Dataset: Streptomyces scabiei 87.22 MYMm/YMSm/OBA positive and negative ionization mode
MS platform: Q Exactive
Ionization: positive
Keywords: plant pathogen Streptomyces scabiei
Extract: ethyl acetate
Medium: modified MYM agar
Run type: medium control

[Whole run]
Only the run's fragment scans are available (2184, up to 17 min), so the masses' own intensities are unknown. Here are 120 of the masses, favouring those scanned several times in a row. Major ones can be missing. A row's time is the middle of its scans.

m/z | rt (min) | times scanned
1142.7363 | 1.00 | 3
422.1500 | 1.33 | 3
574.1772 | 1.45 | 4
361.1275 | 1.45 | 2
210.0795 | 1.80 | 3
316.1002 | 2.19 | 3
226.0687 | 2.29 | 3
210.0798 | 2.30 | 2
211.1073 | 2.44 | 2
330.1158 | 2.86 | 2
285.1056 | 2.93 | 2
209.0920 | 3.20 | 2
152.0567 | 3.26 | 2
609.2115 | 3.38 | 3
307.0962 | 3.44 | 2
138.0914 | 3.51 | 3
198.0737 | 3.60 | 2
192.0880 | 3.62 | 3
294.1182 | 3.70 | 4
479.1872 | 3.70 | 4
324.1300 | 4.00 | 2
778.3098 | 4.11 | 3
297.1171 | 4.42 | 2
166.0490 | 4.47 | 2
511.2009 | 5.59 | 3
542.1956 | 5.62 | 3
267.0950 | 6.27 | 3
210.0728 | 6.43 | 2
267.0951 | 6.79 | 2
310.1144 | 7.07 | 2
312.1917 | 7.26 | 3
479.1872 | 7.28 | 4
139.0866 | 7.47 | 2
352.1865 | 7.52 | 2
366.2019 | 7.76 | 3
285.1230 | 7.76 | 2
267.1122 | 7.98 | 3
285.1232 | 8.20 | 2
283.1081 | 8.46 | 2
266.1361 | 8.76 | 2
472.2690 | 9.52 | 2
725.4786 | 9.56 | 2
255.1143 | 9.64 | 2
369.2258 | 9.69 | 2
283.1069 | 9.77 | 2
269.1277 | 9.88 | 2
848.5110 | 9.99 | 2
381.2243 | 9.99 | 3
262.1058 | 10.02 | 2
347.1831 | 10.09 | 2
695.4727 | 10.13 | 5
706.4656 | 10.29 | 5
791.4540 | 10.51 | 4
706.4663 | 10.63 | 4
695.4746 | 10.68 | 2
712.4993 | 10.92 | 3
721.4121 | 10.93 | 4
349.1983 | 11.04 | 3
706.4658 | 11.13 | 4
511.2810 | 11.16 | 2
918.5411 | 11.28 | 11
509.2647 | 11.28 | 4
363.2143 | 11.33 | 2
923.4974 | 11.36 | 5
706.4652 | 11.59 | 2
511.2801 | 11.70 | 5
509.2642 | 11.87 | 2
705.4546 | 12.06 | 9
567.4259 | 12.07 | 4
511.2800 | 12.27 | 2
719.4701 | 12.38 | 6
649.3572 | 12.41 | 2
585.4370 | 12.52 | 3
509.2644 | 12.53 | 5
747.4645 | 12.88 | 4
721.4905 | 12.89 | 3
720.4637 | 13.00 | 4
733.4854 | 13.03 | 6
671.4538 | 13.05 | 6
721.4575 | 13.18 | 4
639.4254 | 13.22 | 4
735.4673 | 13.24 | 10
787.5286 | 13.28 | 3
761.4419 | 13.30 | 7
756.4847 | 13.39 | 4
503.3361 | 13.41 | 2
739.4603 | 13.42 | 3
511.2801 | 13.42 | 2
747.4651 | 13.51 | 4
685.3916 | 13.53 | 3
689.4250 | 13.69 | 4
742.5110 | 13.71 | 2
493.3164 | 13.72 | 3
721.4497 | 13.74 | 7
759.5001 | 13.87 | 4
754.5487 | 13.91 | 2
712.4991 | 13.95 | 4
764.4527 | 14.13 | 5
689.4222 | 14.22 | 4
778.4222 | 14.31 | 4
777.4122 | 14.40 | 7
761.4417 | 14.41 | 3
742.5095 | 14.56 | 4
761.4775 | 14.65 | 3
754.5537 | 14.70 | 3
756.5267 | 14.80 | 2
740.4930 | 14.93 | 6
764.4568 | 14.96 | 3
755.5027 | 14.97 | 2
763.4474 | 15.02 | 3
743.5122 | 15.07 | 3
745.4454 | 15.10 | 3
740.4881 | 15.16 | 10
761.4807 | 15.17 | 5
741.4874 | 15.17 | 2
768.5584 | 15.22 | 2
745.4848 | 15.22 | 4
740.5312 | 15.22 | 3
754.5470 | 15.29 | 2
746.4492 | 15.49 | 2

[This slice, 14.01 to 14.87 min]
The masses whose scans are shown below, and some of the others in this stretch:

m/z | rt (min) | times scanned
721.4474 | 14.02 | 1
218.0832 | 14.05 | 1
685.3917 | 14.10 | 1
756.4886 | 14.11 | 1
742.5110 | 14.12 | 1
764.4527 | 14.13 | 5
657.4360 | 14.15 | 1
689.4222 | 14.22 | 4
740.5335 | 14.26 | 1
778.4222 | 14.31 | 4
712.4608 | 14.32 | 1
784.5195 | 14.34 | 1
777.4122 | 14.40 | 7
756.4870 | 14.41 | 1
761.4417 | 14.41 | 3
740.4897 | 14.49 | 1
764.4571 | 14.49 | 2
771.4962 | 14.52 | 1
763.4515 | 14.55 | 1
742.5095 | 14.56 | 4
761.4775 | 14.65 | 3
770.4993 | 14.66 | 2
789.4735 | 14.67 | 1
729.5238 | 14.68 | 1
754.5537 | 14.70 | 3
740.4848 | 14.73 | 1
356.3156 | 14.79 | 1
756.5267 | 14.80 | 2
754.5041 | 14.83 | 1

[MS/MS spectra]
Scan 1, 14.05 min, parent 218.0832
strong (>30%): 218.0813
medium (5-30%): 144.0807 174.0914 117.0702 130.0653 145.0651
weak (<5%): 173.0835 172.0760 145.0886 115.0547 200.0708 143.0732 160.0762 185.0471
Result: Fragments with one fitting formula: 130.0653 C9H8N+, 117.0702 C9H9+, 115.0547 C9H7+. Often a marker: 130.0653 (indole methylene); isomers are possible. Formula: undetermined. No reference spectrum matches.

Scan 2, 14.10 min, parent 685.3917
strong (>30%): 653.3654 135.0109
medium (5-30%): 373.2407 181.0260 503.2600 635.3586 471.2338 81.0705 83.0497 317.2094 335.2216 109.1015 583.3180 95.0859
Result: C37H58NaO10+; most likely C37H58O10 as [M+Na]+. No structure assigned. Confidence 0.79.
Peak assignments: 653.3654: C36H54NaO9+ (loss of CH4O) | 335.2216: C20H31O4+ | 317.2094: C18H30NaO3+ | 181.0260: C10H6NaO2+ | 109.1015: C8H13+ | 95.0859: C7H11+ | 83.0497: C5H7O+ | 81.0705: C6H9+

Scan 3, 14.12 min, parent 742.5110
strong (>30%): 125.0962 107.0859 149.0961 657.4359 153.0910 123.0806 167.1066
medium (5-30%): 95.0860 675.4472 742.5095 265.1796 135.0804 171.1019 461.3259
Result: [M+NH4]+ of C40H68O11; best candidate, uncertain: Nigericin, COC1CC(CC2CCC(C)C(C(C)C(=O)O)O2)OC2(OC(C)(C3CCC(C)(C4OC(C5OC(O)(CO)C(C)CC5C)CC4C)O3)CC2C)C1C. Confidence 0.53.
Structure candidates for C40H68O11 [M+NH4]+, most likely first: Nigericin, COC1CC(CC2CCC(C)C(C(C)C(=O)O)O2)OC2(OC(C)(C3CCC(C)(C4OC(C5OC(O)(CO)C(C)CC5C)CC4C)O3)CC2C)C1C: 0.53 | Abierixin, COC1CC(CC(O)CCC(C)C=C(C)C(=O)O)OC2(OC(C)(C3CCC(C)(C4OC(C5OC(O)(CO)C(C)CC5C)CC4C)O3)CC2C)C1C: 0.12 | CC1CC(C)C(O)(CO)OC1C1CC(C)C(C2(C)CCC(C3(C)CC(C)C4(OC(CC5CCC(C)C(C(C)C(=O)O)O5)CC(CO)C4C)O3)O2)O1: 0.04 | none of these: 0.31
Peak assignments: 742.5095: C40H72NO11+ precursor | 675.4472: C39H63O9+ | 657.4359: C39H61O8+ | 461.3259: C28H45O5+ | 265.1796: C16H25O3+ | 171.1019: C9H15O3+ | 167.1066: C10H15O2+ | 153.0910: C9H13O2+ | 149.0961: C10H13O+ | 135.0804: C9H11O+ | 125.0962: C8H13O+ | 123.0806: C8H11O+ | 107.0859: C8H11+ | 95.0860: C7H11+

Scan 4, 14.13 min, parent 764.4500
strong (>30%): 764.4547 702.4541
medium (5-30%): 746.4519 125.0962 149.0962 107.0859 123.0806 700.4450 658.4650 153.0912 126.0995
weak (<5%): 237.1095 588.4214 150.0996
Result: Fragments with one fitting formula: 153.0912 C9H13O2+, 149.0962 C10H13O+, 125.0962 C8H13O+, 123.0806 C8H11O+, 107.0859 C8H11+. Formula: undetermined. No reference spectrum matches.

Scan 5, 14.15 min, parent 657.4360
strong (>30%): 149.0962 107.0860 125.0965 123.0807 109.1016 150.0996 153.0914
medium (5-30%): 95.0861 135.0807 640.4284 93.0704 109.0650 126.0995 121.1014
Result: Tentatively C=CC=CCCC1OC2CCC3(C)OC4C(O)CC5(C)OC(CCC=C(C)C(C)=CC=O)C(C)CC5OC4CC3OC2CCC1(C)O or a related isomer (C39H60O8, [M+H]+). Confidence 0.51.
Structure candidates for C39H60O8 [M+H]+, most likely first: C=CC=CCCC1OC2CCC3(C)OC4C(O)CC5(C)OC(CCC=C(C)C(C)=CC=O)C(C)CC5OC4CC3OC2CCC1(C)O: 0.15 | C=CC=CCCC1CC(C)(O)CC2OC3CC4OC5CC(C)C(CCC=C(C)C(C)=CC=O)OC5(C)CC(O)C4OC3(C)CCC2O1: 0.10 | none of these: 0.75
Peak assignments: 153.0914: C9H13O2+ | 149.0962: C10H13O+ | 135.0807: C9H11O+ | 125.0965: C8H13O+ | 123.0807: C8H11O+ | 121.1014: C9H13+ | 109.1016: C8H13+ | 109.0650: C7H9O+ | 107.0860: C8H11+ | 95.0861: C7H11+ | 93.0704: C7H9+

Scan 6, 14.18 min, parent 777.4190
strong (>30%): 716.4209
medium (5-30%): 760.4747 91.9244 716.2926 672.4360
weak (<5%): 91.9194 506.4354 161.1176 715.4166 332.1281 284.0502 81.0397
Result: Best ion formula, uncertain: C40H66KO12+. This ion alone may not settle the call.

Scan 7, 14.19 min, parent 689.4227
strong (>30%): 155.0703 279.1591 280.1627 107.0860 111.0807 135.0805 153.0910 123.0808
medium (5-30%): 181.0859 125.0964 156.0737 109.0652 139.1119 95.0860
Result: Fragments with one fitting formula: 155.0703 C8H11O3+, 139.1119 C9H15O+, 135.0805 C9H11O+, 125.0964 C8H13O+, 123.0808 C8H11O+, 111.0807 C7H11O+, 109.0652 C7H9O+, 107.0860 C8H11+, 95.0860 C7H11+. Formula: undetermined. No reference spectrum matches.

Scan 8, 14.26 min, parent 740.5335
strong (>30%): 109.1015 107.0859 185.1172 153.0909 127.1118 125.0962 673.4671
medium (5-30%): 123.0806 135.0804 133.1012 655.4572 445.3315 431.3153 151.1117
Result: Tentatively Nigericin, (28S)-, COC1CC(CC2CCC(C)C(C(C)C(C)=O)O2)OC2(OC(C)(C3CCC(C)(C4OC(C5OC(O)(CO)C(C)CC5C)CC4C)O3)CC2C)C1C or a related isomer (C41H70O10, [M+NH4]+). Confidence 0.52.
Structure candidates for C41H70O10 [M+NH4]+, most likely first: Nigericin, (28S)-, COC1CC(CC2CCC(C)C(C(C)C(C)=O)O2)OC2(OC(C)(C3CCC(C)(C4OC(C5OC(O)(CO)C(C)CC5C)CC4C)O3)CC2C)C1C: 0.11 | Grisorixin methyl ester, COC(=O)C(C)C1OC(CC2CC(OC)C(C)C3(O2)OC(C)(C2CCC(C)(C4OC(C5OC(C)(O)C(C)CC5C)CC4C)O2)CC3C)CCC1C: 0.05 | none of these: 0.84
Peak assignments: 673.4671: C40H65O8+ | 655.4572: C40H63O7+ | 445.3315: C28H45O4+ | 431.3153: C27H43O4+ | 185.1172: C10H17O3+ | 153.0909: C9H13O2+ | 151.1117: C10H15O+ | 135.0804: C9H11O+ | 133.1012: C10H13+ | 127.1118: C8H15O+ | 125.0962: C8H13O+ | 123.0806: C8H11O+ | 109.1015: C8H13+ | 107.0859: C8H11+

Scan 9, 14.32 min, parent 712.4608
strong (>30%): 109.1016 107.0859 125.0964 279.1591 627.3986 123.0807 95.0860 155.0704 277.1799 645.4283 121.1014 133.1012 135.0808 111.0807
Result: Fragments with one fitting formula: 155.0704 C8H11O3+, 135.0808 C9H11O+, 133.1012 C10H13+, 125.0964 C8H13O+, 123.0807 C8H11O+, 121.1014 C9H13+, 111.0807 C7H11O+, 109.1016 C8H13+, 107.0859 C8H11+, 95.0860 C7H11+. Tentative formulas, best first: C38H66NO11+, score 0.25. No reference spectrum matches.

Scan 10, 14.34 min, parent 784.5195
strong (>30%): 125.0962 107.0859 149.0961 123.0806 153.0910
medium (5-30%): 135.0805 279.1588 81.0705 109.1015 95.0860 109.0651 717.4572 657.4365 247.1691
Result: Tentatively COC1CC(CC2CCC(C)C(C(C)C(=O)O)O2)OC2(OC(C)(C3CCC(C)(C4OC(C5OC(O)(COC(C)=O)C(C)CC5C)CC4C)O3)CC2C)C1C or a related isomer (C42H70O12, [M+NH4]+). Confidence 0.52.
Structure candidates for C42H70O12 [M+NH4]+, most likely first: COC1CC(CC2CCC(C)C(C(C)C(=O)O)O2)OC2(OC(C)(C3CCC(C)(C4OC(C5OC(O)(COC(C)=O)C(C)CC5C)CC4C)O3)CC2C)C1C: 0.22 | none of these: 0.78
Peak assignments: 717.4572: C41H65O10+ | 657.4365: C39H61O8+ | 279.1588: C16H23O4+ | 247.1691: C16H23O2+ | 153.0910: C9H13O2+ | 149.0961: C10H13O+ | 135.0805: C9H11O+ | 125.0962: C8H13O+ | 123.0806: C8H11O+ | 109.1015: C8H13+ | 109.0651: C7H9O+ | 107.0859: C8H11+ | 95.0860: C7H11+ | 81.0705: C6H9+

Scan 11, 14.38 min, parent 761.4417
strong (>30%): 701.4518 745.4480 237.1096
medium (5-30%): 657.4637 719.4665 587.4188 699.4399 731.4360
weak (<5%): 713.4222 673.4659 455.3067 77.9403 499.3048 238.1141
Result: Best ion formula, uncertain: C40H66NaO12+. This ion alone may not settle the call.

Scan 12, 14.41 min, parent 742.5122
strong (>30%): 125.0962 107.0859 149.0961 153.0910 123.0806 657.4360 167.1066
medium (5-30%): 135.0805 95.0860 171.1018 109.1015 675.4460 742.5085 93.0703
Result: [M+NH4]+ of C40H68O11; best candidate, uncertain: Nigericin, COC1CC(CC2CCC(C)C(C(C)C(=O)O)O2)OC2(OC(C)(C3CCC(C)(C4OC(C5OC(O)(CO)C(C)CC5C)CC4C)O3)CC2C)C1C. Confidence 0.53.
Structure candidates for C40H68O11 [M+NH4]+, most likely first: Nigericin, COC1CC(CC2CCC(C)C(C(C)C(=O)O)O2)OC2(OC(C)(C3CCC(C)(C4OC(C5OC(O)(CO)C(C)CC5C)CC4C)O3)CC2C)C1C: 0.53 | Abierixin, COC1CC(CC(O)CCC(C)C=C(C)C(=O)O)OC2(OC(C)(C3CCC(C)(C4OC(C5OC(O)(CO)C(C)CC5C)CC4C)O3)CC2C)C1C: 0.12 | CC1CC(C)C(O)(CO)OC1C1CC(C)C(C2(C)CCC(C3(C)CC(C)C4(OC(CC5CCC(C)C(C(C)C(=O)O)O5)CC(CO)C4C)O3)O2)O1: 0.04 | none of these: 0.31
Peak assignments: 742.5085: C40H72NO11+ precursor | 675.4460: C39H63O9+ | 657.4360: C39H61O8+ | 171.1018: C9H15O3+ | 167.1066: C10H15O2+ | 153.0910: C9H13O2+ | 149.0961: C10H13O+ | 135.0805: C9H11O+ | 125.0962: C8H13O+ | 123.0806: C8H11O+ | 109.1015: C8H13+ | 107.0859: C8H11+ | 95.0860: C7H11+ | 93.0703: C7H9+

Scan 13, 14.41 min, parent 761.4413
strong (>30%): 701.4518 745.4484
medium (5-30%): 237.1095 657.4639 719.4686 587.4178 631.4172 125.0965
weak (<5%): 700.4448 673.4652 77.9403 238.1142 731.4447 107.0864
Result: Best ion formula, uncertain: C40H66NaO12+. This ion alone may not settle the call.

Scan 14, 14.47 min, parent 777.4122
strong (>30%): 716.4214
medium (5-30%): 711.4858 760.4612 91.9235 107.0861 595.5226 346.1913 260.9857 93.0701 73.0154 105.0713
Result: Fragments with one fitting formula: 107.0861 C8H11+, 93.0701 C7H9+. Formula: undetermined. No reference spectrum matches.

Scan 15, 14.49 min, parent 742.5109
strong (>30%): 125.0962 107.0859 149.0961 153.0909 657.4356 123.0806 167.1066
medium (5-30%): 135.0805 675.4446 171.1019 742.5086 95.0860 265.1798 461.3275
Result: [M+NH4]+ of C40H68O11; best candidate, uncertain: Nigericin, COC1CC(CC2CCC(C)C(C(C)C(=O)O)O2)OC2(OC(C)(C3CCC(C)(C4OC(C5OC(O)(CO)C(C)CC5C)CC4C)O3)CC2C)C1C. Confidence 0.53.
Structure candidates for C40H68O11 [M+NH4]+, most likely first: Nigericin, COC1CC(CC2CCC(C)C(C(C)C(=O)O)O2)OC2(OC(C)(C3CCC(C)(C4OC(C5OC(O)(CO)C(C)CC5C)CC4C)O3)CC2C)C1C: 0.53 | Abierixin, COC1CC(CC(O)CCC(C)C=C(C)C(=O)O)OC2(OC(C)(C3CCC(C)(C4OC(C5OC(O)(CO)C(C)CC5C)CC4C)O3)CC2C)C1C: 0.12 | CC1CC(C)C(O)(CO)OC1C1CC(C)C(C2(C)CCC(C3(C)CC(C)C4(OC(CC5CCC(C)C(C(C)C(=O)O)O5)CC(CO)C4C)O3)O2)O1: 0.04 | none of these: 0.31
Peak assignments: 742.5086: C40H72NO11+ precursor | 657.4356: C39H61O8+ | 461.3275: C28H45O5+ | 265.1798: C16H25O3+ | 171.1019: C9H15O3+ | 167.1066: C10H15O2+ | 153.0909: C9H13O2+ | 149.0961: C10H13O+ | 135.0805: C9H11O+ | 125.0962: C8H13O+ | 123.0806: C8H11O+ | 107.0859: C8H11+ | 95.0860: C7H11+

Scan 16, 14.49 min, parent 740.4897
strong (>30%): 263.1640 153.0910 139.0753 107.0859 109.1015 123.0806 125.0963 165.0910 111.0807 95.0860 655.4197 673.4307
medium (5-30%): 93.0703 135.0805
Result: Fragments with one fitting formula: 135.0805 C9H11O+, 125.0963 C8H13O+, 123.0806 C8H11O+, 111.0807 C7H11O+, 109.1015 C8H13+, 107.0859 C8H11+, 95.0860 C7H11+, 93.0703 C7H9+. Formula: undetermined. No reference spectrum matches.

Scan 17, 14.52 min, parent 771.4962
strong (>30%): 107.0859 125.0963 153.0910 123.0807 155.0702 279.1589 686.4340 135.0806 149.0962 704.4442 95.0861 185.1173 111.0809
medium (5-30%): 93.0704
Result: Fragments with one fitting formula: 155.0702 C8H11O3+, 149.0962 C10H13O+, 135.0806 C9H11O+, 125.0963 C8H13O+, 123.0807 C8H11O+, 111.0809 C7H11O+, 107.0859 C8H11+, 95.0861 C7H11+, 93.0704 C7H9+. Formula: undetermined. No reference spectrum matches.

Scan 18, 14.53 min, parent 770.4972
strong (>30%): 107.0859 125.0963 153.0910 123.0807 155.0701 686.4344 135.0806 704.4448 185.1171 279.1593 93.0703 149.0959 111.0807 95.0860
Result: Fragments with one fitting formula: 155.0701 C8H11O3+, 149.0959 C10H13O+, 135.0806 C9H11O+, 125.0963 C8H13O+, 123.0807 C8H11O+, 111.0807 C7H11O+, 107.0859 C8H11+, 95.0860 C7H11+, 93.0703 C7H9+. Formula: undetermined. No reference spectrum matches.

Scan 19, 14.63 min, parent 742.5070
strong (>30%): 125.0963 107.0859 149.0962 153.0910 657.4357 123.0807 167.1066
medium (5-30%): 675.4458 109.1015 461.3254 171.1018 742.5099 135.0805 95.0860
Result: [M+NH4]+ of C40H68O11; best candidate, uncertain: Nigericin, COC1CC(CC2CCC(C)C(C(C)C(=O)O)O2)OC2(OC(C)(C3CCC(C)(C4OC(C5OC(O)(CO)C(C)CC5C)CC4C)O3)CC2C)C1C. Confidence 0.53.
Structure candidates for C40H68O11 [M+NH4]+, most likely first: Nigericin, COC1CC(CC2CCC(C)C(C(C)C(=O)O)O2)OC2(OC(C)(C3CCC(C)(C4OC(C5OC(O)(CO)C(C)CC5C)CC4C)O3)CC2C)C1C: 0.53 | Abierixin, COC1CC(CC(O)CCC(C)C=C(C)C(=O)O)OC2(OC(C)(C3CCC(C)(C4OC(C5OC(O)(CO)C(C)CC5C)CC4C)O3)CC2C)C1C: 0.12 | CC1CC(C)C(O)(CO)OC1C1CC(C)C(C2(C)CCC(C3(C)CC(C)C4(OC(CC5CCC(C)C(C(C)C(=O)O)O5)CC(CO)C4C)O3)O2)O1: 0.04 | none of these: 0.31
Peak assignments: 742.5099: C40H72NO11+ precursor | 675.4458: C39H63O9+ | 657.4357: C39H61O8+ | 171.1018: C9H15O3+ | 167.1066: C10H15O2+ | 153.0910: C9H13O2+ | 149.0962: C10H13O+ | 135.0805: C9H11O+ | 125.0963: C8H13O+ | 123.0807: C8H11O+ | 109.1015: C8H13+ | 107.0859: C8H11+ | 95.0860: C7H11+

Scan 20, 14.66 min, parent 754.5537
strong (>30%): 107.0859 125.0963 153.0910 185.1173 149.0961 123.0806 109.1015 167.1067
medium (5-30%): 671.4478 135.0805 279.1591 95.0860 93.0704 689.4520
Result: Fragments with one fitting formula: 149.0961 C10H13O+, 135.0805 C9H11O+, 125.0963 C8H13O+, 123.0806 C8H11O+, 109.1015 C8H13+, 107.0859 C8H11+, 95.0860 C7H11+, 93.0704 C7H9+. Tentative formulas, best first: C46H77NO5P+, score 0.09. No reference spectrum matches.

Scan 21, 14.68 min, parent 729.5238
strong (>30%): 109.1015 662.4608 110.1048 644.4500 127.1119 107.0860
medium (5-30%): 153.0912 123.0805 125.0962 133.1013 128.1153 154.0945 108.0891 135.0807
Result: Fragments with one fitting formula: 153.0912 C9H13O2+, 135.0807 C9H11O+, 133.1013 C10H13+, 127.1119 C8H15O+, 125.0962 C8H13O+, 123.0805 C8H11O+, 109.1015 C8H13+, 107.0860 C8H11+. Formula: undetermined. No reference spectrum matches.

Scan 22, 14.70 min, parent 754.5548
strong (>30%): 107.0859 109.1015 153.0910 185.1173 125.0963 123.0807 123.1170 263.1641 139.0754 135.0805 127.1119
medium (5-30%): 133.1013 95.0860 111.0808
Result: Fragments with one fitting formula: 135.0805 C9H11O+, 133.1013 C10H13+, 127.1119 C8H15O+, 125.0963 C8H13O+, 123.1170 C9H15+, 123.0807 C8H11O+, 111.0808 C7H11O+, 109.1015 C8H13+, 107.0859 C8H11+, 95.0860 C7H11+. Formula: undetermined. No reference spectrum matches.

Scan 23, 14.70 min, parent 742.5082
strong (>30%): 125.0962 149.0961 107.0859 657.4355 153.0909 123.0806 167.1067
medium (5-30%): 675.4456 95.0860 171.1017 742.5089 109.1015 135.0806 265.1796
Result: [M+NH4]+ of C40H68O11; best candidate, uncertain: Nigericin, COC1CC(CC2CCC(C)C(C(C)C(=O)O)O2)OC2(OC(C)(C3CCC(C)(C4OC(C5OC(O)(CO)C(C)CC5C)CC4C)O3)CC2C)C1C. Confidence 0.53.
Structure candidates for C40H68O11 [M+NH4]+, most likely first: Nigericin, COC1CC(CC2CCC(C)C(C(C)C(=O)O)O2)OC2(OC(C)(C3CCC(C)(C4OC(C5OC(O)(CO)C(C)CC5C)CC4C)O3)CC2C)C1C: 0.53 | Abierixin, COC1CC(CC(O)CCC(C)C=C(C)C(=O)O)OC2(OC(C)(C3CCC(C)(C4OC(C5OC(O)(CO)C(C)CC5C)CC4C)O3)CC2C)C1C: 0.12 | CC1CC(C)C(O)(CO)OC1C1CC(C)C(C2(C)CCC(C3(C)CC(C)C4(OC(CC5CCC(C)C(C(C)C(=O)O)O5)CC(CO)C4C)O3)O2)O1: 0.04 | none of these: 0.31
Peak assignments: 742.5089: C40H72NO11+ precursor | 657.4355: C39H61O8+ | 265.1796: C16H25O3+ | 171.1017: C9H15O3+ | 167.1067: C10H15O2+ | 153.0909: C9H13O2+ | 149.0961: C10H13O+ | 135.0806: C9H11O+ | 125.0962: C8H13O+ | 123.0806: C8H11O+ | 109.1015: C8H13+ | 107.0859: C8H11+ | 95.0860: C7H11+

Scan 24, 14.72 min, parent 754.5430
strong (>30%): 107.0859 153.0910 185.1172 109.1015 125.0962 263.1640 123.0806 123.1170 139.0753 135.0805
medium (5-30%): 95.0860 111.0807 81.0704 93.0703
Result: C42H76NO10+; most likely C42H72O10 as [M+NH4]+. No structure assigned. Confidence 0.93.
Peak assignments: 263.1640: C16H23O3+ | 185.1172: C10H17O3+ | 153.0910: C9H13O2+ | 139.0753: C8H11O2+ | 135.0805: C9H11O+ | 125.0962: C8H13O+ | 123.1170: C9H15+ | 123.0806: C8H11O+ | 111.0807: C7H11O+ | 109.1015: C8H13+ | 107.0859: C8H11+ | 95.0860: C7H11+ | 93.0703: C7H9+ | 81.0704: C6H9+

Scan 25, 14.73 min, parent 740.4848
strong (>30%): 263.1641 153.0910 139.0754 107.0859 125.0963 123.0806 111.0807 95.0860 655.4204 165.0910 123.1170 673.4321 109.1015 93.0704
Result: Fragments with one fitting formula: 125.0963 C8H13O+, 123.1170 C9H15+, 123.0806 C8H11O+, 111.0807 C7H11O+, 109.1015 C8H13+, 107.0859 C8H11+, 95.0860 C7H11+, 93.0704 C7H9+. Tentative formulas, best first: C40H71NO9P+, score 0.41; C42H66N3O8+, score 0.16. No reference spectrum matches.

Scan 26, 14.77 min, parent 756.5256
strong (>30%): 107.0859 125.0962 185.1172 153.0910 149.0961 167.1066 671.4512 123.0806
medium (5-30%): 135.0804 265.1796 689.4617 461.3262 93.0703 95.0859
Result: C41H74NO11+; most likely C41H70O11 as [M+NH4]+. No structure assigned. Confidence 1.00.
Structure candidates for C41H70O11 [M+NH4]+, most likely first: COC1CC(CC2CCC(C)C(C(C)C(=O)O)O2)OC2(OC(C)(C3CCC(C)(C4OC(C5OC(CO)(OC)C(C)CC5C)CC4C)O3)CC2C)C1C: 0.08 | COCC1(O)OC(C2CC(C)C(C3(C)CCC(C4(C)CC(C)C5(OC(CC6CCC(C)C(C(C)C(=O)O)O6)CC(OC)C5C)O4)O3)O2)C(C)CC1C: 0.04 | COC(=O)C(C)C1OC(CC2CC(OC)C(C)C3(O2)OC(C)(C2CCC(C)(C4OC(C5OC(O)(CO)C(C)CC5C)CC4C)O2)CC3C)CCC1C (in silico): 0.04 | COC1CC(CC(O)CCC(C)C=C(C)C(=O)O)OC2(OC(C)(C3CCC(C)(C4OC(C5OC(OC)(OC)C(C)CC5C)CC4C)O3)CC2C)C1C: 0.04 | none of these: 0.80
Peak assignments: 689.4617: C40H65O9+ | 671.4512: C40H63O8+ | 461.3262: C28H45O5+ | 265.1796: C16H25O3+ | 185.1172: C10H17O3+ | 167.1066: C10H15O2+ | 153.0910: C9H13O2+ | 149.0961: C10H13O+ | 135.0804: C9H11O+ | 125.0962: C8H13O+ | 123.0806: C8H11O+ | 107.0859: C8H11+ | 95.0859: C7H11+ | 93.0703: C7H9+

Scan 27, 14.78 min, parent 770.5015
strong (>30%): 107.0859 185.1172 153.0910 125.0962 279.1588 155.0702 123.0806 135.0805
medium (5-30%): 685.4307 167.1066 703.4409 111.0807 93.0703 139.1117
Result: Fragments with one fitting formula: 155.0702 C8H11O3+, 139.1117 C9H15O+, 135.0805 C9H11O+, 125.0962 C8H13O+, 123.0806 C8H11O+, 111.0807 C7H11O+, 107.0859 C8H11+, 93.0703 C7H9+. Formula: undetermined. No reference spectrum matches.

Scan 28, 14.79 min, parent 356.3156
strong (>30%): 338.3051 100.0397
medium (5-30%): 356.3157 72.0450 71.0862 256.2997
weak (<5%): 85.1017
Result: Tentatively 5-(hexadecylamino)-5-oxopentanoic acid, CCCCCCCCCCCCCCCCNC(=O)CCCC(=O)O or a related isomer (C21H41NO3, [M+H]+). Confidence 0.52.
Peak assignments: 356.3157: C21H42NO3+ precursor | 338.3051: C21H40NO2+ (loss of H2O) | 256.2997: C17H38N+ | 100.0397: C4H6NO2+ | 85.1017: C6H13+ | 72.0450: C3H6NO+ | 71.0862: C5H11+

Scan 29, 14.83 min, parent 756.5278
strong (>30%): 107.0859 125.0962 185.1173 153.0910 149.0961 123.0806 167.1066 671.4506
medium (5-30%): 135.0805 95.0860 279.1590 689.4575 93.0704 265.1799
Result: C41H74NO11+; most likely C41H70O11 as [M+NH4]+. No structure assigned. Confidence 1.00.
Structure candidates for C41H70O11 [M+NH4]+, most likely first: COC1CC(CC2CCC(C)C(C(C)C(=O)O)O2)OC2(OC(C)(C3CCC(C)(C4OC(C5OC(CO)(OC)C(C)CC5C)CC4C)O3)CC2C)C1C: 0.08 | COCC1(O)OC(C2CC(C)C(C3(C)CCC(C4(C)CC(C)C5(OC(CC6CCC(C)C(C(C)C(=O)O)O6)CC(OC)C5C)O4)O3)O2)C(C)CC1C: 0.04 | COC(=O)C(C)C1OC(CC2CC(OC)C(C)C3(O2)OC(C)(C2CCC(C)(C4OC(C5OC(O)(CO)C(C)CC5C)CC4C)O2)CC3C)CCC1C (in silico): 0.04 | COC1CC(CC(O)CCC(C)C=C(C)C(=O)O)OC2(OC(C)(C3CCC(C)(C4OC(C5OC(OC)(OC)C(C)CC5C)CC4C)O3)CC2C)C1C: 0.04 | none of these: 0.80
Peak assignments: 279.1590: C16H23O4+ | 265.1799: C16H25O3+ | 185.1173: C10H17O3+ | 167.1066: C10H15O2+ | 153.0910: C9H13O2+ | 149.0961: C10H13O+ | 135.0805: C9H11O+ | 125.0962: C8H13O+ | 123.0806: C8H11O+ | 107.0859: C8H11+ | 95.0860: C7H11+ | 93.0704: C7H9+

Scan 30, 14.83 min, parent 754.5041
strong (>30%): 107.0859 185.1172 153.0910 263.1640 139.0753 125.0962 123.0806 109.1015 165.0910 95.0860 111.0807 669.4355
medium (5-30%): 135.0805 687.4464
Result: Fragments with one fitting formula: 135.0805 C9H11O+, 125.0962 C8H13O+, 123.0806 C8H11O+, 111.0807 C7H11O+, 109.1015 C8H13+, 107.0859 C8H11+, 95.0860 C7H11+. Tentative formulas, best first: C48H68NO6+, score 0.47. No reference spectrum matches.

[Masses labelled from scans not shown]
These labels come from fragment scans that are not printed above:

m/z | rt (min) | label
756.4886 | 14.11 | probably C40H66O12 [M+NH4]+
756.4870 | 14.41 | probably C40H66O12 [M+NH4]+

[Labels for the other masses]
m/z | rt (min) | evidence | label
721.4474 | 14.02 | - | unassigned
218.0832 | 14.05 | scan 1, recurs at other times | unassigned (perhaps background, or a peak's tail)
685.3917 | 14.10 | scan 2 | probably C37H58O10 [M+Na]+
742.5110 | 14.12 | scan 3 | tentatively Nigericin, C40H68O11 [M+NH4]+
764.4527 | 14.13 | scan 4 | unassigned
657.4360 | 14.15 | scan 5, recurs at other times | tentatively C=CC=CCCC1OC2CCC3(C)OC4C(O)CC5(C)OC(CCC=C(C)C(C)=CC=O)C(C)CC5OC4CC3OC2CCC1(C)O or an isomer, C39H60O8 [M+H]+ (perhaps background, or a peak's tail)
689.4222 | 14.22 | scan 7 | unassigned
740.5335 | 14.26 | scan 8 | tentatively Nigericin, (28S)- or an isomer, C41H70O10 [M+NH4]+
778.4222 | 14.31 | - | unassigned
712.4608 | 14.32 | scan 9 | unassigned
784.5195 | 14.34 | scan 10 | tentatively COC1CC(CC2CCC(C)C(C(C)C(=O)O)O2)OC2(OC(C)(C3CCC(C)(C4OC(C5OC(O)(COC(C)=O)C(C)CC5C)CC4C)O3)CC2C)C1C or an isomer, C42H70O12 [M+NH4]+
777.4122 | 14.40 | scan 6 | tentatively C40H66KO12+
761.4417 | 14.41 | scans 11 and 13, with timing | probably [M+Na]+ of the molecule that gives 756.4870 (C40H66O12)
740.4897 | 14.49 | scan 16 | unassigned
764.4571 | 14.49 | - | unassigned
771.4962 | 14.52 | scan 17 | unassigned
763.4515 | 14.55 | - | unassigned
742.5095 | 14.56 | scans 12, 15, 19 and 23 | tentatively Nigericin, C40H68O11 [M+NH4]+
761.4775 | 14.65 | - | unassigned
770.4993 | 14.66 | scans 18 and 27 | unassigned
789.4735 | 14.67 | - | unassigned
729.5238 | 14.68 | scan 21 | unassigned
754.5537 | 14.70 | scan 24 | probably C42H72O10 [M+NH4]+
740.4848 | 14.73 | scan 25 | unassigned
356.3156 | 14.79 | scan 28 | tentatively 5-(hexadecylamino)-5-oxopentanoic acid or an isomer, C21H41NO3 [M+H]+
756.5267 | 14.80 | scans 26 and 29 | probably C41H70O11 [M+NH4]+
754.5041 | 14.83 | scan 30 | unassigned

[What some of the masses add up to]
- At 14.41 min, 2 masses probably come from one molecule, C40H66O12: 756.4870 [M+NH4]+ and 761.4417 [M+Na]+.